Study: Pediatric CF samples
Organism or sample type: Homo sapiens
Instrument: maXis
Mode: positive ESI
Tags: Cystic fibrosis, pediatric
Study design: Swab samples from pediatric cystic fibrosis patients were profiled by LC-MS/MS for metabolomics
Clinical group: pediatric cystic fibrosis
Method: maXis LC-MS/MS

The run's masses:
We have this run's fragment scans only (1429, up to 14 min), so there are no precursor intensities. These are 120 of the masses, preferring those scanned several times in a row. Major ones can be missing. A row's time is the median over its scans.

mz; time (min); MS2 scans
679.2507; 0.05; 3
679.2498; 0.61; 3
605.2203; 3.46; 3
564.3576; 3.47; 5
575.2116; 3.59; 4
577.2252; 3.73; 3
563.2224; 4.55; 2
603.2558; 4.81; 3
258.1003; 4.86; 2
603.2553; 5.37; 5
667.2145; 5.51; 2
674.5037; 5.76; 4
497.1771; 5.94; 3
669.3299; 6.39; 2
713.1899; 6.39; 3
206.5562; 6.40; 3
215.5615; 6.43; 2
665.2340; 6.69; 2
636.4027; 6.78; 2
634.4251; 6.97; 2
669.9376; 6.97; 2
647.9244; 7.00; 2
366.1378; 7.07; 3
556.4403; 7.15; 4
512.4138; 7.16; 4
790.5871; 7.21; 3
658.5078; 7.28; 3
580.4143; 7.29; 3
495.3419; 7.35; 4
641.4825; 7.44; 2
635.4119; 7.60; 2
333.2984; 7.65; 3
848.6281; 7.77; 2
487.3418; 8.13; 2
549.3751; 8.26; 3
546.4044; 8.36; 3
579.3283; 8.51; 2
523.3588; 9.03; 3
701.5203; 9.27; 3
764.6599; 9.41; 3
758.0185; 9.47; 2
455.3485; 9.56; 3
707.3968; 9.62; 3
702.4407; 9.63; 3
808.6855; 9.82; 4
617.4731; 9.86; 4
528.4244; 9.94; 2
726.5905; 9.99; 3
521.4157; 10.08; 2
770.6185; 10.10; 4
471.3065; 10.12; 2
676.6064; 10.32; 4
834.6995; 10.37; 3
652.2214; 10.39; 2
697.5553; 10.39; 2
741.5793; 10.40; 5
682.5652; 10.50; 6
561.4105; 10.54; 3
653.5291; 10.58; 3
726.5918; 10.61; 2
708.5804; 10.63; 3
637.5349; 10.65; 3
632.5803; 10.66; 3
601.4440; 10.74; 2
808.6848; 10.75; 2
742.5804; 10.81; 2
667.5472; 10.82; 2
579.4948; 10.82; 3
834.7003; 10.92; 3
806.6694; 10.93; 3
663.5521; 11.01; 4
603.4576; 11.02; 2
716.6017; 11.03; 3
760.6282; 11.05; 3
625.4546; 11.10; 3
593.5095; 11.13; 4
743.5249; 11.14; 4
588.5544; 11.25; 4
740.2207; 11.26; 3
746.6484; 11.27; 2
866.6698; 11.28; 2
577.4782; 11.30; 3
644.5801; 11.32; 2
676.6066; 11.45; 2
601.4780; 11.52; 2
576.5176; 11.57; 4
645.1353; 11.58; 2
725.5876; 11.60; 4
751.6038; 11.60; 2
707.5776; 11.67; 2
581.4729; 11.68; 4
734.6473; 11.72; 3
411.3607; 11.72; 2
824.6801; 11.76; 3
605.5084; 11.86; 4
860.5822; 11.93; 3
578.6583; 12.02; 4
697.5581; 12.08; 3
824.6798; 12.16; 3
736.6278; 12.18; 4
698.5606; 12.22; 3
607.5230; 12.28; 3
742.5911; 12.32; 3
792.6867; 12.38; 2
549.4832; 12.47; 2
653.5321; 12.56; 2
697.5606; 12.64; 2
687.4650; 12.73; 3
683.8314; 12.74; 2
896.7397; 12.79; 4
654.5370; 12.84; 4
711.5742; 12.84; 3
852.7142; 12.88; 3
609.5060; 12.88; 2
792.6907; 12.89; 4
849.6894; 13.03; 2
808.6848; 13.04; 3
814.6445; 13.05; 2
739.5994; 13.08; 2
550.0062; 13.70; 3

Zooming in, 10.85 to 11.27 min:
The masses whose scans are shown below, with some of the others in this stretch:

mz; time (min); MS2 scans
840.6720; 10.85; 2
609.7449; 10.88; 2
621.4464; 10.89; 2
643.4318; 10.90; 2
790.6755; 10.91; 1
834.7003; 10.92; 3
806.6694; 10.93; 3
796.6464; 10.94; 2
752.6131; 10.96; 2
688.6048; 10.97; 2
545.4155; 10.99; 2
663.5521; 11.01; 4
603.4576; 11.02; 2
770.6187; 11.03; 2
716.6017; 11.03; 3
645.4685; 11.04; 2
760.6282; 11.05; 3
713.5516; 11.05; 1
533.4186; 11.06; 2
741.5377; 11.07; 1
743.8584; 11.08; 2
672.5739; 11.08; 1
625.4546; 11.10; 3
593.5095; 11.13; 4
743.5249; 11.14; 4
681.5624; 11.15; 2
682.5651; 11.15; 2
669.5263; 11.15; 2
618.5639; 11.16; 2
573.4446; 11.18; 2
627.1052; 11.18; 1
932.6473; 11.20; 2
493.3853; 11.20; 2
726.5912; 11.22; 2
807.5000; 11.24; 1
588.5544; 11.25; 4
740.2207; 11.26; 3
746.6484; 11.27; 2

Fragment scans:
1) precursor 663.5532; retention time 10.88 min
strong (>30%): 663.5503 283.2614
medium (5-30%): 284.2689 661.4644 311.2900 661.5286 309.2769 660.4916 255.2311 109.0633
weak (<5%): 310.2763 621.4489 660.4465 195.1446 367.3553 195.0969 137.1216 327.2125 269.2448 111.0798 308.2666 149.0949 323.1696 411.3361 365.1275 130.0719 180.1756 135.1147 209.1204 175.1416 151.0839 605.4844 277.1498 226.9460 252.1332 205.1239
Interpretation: Ion formula probably C41H75O6+. Confidence 0.57.
Peak formulas, by exact mass:
  663.5503: C41H75O6+ precursor
  309.2769: C20H37O2+
  283.2614: C18H35O2+
  255.2311: C16H31O2+

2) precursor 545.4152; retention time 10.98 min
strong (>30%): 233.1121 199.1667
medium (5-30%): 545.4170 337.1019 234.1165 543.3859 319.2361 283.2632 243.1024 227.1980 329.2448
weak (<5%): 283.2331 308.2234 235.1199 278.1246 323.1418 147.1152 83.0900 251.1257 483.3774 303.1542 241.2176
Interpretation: Ion formula probably C32H58NaO5+. A better scan would help confirm this. Much of the strong signal is not assigned to this ion.

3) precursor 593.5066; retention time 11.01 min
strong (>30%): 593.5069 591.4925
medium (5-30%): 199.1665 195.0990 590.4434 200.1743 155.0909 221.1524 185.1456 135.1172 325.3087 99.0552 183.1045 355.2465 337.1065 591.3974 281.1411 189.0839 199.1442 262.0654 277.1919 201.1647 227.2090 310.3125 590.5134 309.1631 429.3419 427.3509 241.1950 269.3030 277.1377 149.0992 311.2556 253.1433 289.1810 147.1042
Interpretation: By mass alone: 135.1172 C10H15+, 99.0552 C4H7N2O+. No formula scored well. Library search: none.

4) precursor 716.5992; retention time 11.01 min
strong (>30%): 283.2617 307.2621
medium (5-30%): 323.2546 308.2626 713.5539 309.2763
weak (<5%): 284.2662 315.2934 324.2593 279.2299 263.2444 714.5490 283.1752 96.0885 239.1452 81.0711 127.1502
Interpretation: Ion formula probably C41H82NO8+. Confidence 0.67.
Peak formulas, by exact mass:
  309.2763: C20H37O2+
  307.2621: C20H35O2+
  283.2617: C18H35O2+

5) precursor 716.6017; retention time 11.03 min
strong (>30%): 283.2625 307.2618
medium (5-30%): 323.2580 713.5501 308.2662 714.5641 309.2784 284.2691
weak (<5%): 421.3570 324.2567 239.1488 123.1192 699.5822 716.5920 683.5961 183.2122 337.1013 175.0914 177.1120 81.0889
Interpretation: Ion formula probably C41H82NO8+. Confidence 0.67.
Peak formulas, by exact mass:
  323.2580: C20H35O3+
  309.2784: C20H37O2+
  307.2618: C20H35O2+
  283.2625: C18H35O2+

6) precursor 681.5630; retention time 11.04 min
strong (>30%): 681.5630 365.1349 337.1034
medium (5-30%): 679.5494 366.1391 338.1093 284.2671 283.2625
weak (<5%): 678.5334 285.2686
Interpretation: Ion formula probably C41H77O7+. This ion alone may not settle the call.

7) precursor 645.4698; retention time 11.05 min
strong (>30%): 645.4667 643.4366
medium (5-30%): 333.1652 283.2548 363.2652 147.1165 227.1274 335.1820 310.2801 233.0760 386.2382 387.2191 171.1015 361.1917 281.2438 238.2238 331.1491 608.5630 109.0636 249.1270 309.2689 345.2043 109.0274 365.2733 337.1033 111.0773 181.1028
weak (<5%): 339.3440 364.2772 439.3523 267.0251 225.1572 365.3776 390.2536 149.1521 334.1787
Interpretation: By mass alone: 171.1015 C9H15O3+, 147.1165 C11H15+. No formula scored well. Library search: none.

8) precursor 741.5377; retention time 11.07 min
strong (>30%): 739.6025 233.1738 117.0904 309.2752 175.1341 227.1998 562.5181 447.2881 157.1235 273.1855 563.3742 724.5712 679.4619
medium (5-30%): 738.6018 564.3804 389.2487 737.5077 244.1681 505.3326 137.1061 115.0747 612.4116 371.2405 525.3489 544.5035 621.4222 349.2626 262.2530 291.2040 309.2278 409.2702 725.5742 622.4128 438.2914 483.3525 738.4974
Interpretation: By mass alone: 137.1061 C8H13N2+. No formula scored well. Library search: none.

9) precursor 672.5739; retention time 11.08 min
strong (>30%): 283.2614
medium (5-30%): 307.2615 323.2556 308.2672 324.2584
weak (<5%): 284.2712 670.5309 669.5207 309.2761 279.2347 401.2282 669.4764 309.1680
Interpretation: Ion formula probably C39H78NO7+.
Peak formulas, by exact mass:
  323.2556: C20H35O3+
  307.2615: C20H35O2+
  283.2614: C18H35O2+

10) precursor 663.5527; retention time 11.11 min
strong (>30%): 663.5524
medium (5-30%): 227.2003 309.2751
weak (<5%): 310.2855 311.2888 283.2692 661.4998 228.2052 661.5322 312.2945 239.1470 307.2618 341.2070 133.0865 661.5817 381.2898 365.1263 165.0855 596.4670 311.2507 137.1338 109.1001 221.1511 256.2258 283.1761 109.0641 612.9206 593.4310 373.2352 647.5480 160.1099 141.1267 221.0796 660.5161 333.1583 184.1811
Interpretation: Ion formula probably C41H75O6+. A better scan would help confirm this. Confidence 0.72.
Peak formulas, by exact mass:
  663.5524: C41H75O6+ precursor
  307.2618: C20H35O2+
  239.1470: C10H23O6+
  227.2003: C14H27O2+
  221.0796: C12H13O4+
  141.1267: C9H17O+
  109.1001: C8H13+
  109.0641: C7H9O+

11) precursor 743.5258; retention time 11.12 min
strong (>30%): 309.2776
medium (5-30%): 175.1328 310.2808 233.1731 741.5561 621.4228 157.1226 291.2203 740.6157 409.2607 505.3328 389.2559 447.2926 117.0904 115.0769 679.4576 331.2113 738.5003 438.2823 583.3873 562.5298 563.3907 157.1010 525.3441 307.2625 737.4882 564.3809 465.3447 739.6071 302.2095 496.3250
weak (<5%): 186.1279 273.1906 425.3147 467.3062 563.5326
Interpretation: By mass alone: 157.1226 C9H17O2+, 157.1010 C12H13+. No formula scored well. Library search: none.

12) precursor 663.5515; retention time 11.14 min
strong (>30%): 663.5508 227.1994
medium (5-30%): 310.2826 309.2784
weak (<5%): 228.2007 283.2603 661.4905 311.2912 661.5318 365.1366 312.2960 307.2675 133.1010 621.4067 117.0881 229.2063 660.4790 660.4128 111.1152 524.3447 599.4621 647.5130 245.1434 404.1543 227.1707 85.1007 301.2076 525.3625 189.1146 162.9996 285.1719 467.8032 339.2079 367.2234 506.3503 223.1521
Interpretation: Ion formula probably C41H75O6+. A better scan would help confirm this. Confidence 0.72.
Peak formulas, by exact mass:
  663.5508: C41H75O6+ precursor
  309.2784: C20H37O2+
  227.1994: C14H27O2+
  133.1010: C10H13+

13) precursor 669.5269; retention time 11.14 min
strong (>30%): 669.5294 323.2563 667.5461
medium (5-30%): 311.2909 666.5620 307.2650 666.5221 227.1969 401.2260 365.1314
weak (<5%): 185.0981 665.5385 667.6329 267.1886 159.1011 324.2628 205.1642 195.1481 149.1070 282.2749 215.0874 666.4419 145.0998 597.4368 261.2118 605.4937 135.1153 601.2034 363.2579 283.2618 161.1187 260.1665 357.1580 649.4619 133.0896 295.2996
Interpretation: By mass alone: 159.1011 C8H15O3+, 149.1070 C9H13N2+. No formula scored well. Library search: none.

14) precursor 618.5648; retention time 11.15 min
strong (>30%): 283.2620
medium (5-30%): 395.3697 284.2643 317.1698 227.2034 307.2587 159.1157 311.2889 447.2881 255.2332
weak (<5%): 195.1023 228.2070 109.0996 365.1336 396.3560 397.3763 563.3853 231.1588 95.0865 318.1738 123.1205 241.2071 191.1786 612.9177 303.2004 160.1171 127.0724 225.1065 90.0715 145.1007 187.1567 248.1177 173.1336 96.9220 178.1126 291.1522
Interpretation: Ion formula probably C36H76NO6+. Confidence 0.57.
Ranked candidates for C36H72O6 [M+NH4]+:
  2-(hydroxymethyl)-6-triacontan-2-yloxyoxane-3,4,5-triol, CCCCCCCCCCCCCCCCCCCCCCCCCCCCC(C)OC1OC(CO)C(O)C(O)C1O (0.09)
  2-[2-[2-(2-dodecoxyethoxy)ethoxy]ethoxy]ethyl hexadecanoate, CCCCCCCCCCCCCCCC(=O)OCCOCCOCCOCCOCCCCCCCCCCCC (0.03)
  9,10-dihydroxyoctadecyl 9,10-dihydroxyoctadecanoate, CCCCCCCCC(O)C(O)CCCCCCCCOC(=O)CCCCCCCC(O)C(O)CCCCCCCC (0.03)
  something else (0.85)
Peak formulas, by exact mass:
  283.2620: C18H35O2+
  159.1157: C12H15+

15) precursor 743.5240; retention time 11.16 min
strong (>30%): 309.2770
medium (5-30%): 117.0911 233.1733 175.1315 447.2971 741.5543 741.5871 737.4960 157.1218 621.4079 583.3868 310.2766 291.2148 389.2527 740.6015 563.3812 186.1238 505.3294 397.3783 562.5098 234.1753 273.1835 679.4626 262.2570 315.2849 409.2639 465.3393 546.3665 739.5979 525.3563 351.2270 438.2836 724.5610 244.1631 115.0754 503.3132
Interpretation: By mass alone: 157.1218 C9H17O2+, 117.0911 C6H13O2+, 115.0754 C6H11O2+. No formula scored well. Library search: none.

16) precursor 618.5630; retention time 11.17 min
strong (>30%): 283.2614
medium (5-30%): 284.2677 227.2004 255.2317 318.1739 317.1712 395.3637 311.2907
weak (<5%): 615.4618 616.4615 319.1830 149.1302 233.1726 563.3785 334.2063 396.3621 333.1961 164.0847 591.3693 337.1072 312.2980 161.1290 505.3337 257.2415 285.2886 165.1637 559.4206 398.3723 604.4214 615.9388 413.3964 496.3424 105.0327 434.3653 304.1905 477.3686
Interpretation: Candidate ion formulas, none certain: C36H76NO6+, score 0.23. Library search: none.

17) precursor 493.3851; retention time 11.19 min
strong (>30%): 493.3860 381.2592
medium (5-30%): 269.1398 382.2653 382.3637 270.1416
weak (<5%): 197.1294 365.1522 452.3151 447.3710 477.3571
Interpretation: Ion C28H54NaO5+, likely [M+Na]+ of C28H54O5; structure open. A better scan would help confirm this. Confidence 0.89.
Peak formulas, by exact mass:
  493.3860: C28H54NaO5+ precursor
  381.2592: C20H38NaO5+ (C8H16 lost)

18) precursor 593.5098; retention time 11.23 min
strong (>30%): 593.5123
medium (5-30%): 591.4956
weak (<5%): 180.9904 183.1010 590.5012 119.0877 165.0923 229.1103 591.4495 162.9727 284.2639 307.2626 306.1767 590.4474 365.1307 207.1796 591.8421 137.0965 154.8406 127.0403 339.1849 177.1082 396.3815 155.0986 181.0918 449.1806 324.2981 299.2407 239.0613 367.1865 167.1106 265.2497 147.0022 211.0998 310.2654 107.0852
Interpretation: Ion formula probably C35H70NaO5+. This ion alone may not settle the call.

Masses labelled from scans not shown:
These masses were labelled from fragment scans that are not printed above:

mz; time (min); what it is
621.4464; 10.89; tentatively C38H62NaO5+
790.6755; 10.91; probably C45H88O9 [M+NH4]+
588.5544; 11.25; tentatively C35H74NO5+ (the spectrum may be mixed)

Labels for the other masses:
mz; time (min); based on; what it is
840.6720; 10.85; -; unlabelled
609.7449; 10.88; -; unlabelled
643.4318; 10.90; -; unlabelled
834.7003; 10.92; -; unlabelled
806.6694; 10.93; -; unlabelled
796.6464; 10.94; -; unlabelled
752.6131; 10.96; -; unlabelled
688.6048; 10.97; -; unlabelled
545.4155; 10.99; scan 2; tentatively C32H58NaO5+ (the spectrum may be mixed)
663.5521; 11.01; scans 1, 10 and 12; tentatively C41H75O6+
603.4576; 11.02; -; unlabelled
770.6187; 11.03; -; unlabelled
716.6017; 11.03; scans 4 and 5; tentatively C41H82NO8+
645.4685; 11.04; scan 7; unlabelled
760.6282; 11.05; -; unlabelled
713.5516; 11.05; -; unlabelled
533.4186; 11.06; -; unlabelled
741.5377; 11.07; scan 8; unlabelled
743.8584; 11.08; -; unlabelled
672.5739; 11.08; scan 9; tentatively C39H78NO7+
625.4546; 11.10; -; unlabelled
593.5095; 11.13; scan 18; tentatively C35H70NaO5+
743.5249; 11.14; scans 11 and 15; unlabelled
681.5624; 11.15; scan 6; tentatively C41H77O7+
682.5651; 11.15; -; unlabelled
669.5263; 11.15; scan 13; unlabelled
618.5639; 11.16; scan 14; tentatively C36H76NO6+
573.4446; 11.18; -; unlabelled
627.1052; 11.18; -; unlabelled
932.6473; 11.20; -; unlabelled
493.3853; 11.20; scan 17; probably C28H54O5 [M+Na]+
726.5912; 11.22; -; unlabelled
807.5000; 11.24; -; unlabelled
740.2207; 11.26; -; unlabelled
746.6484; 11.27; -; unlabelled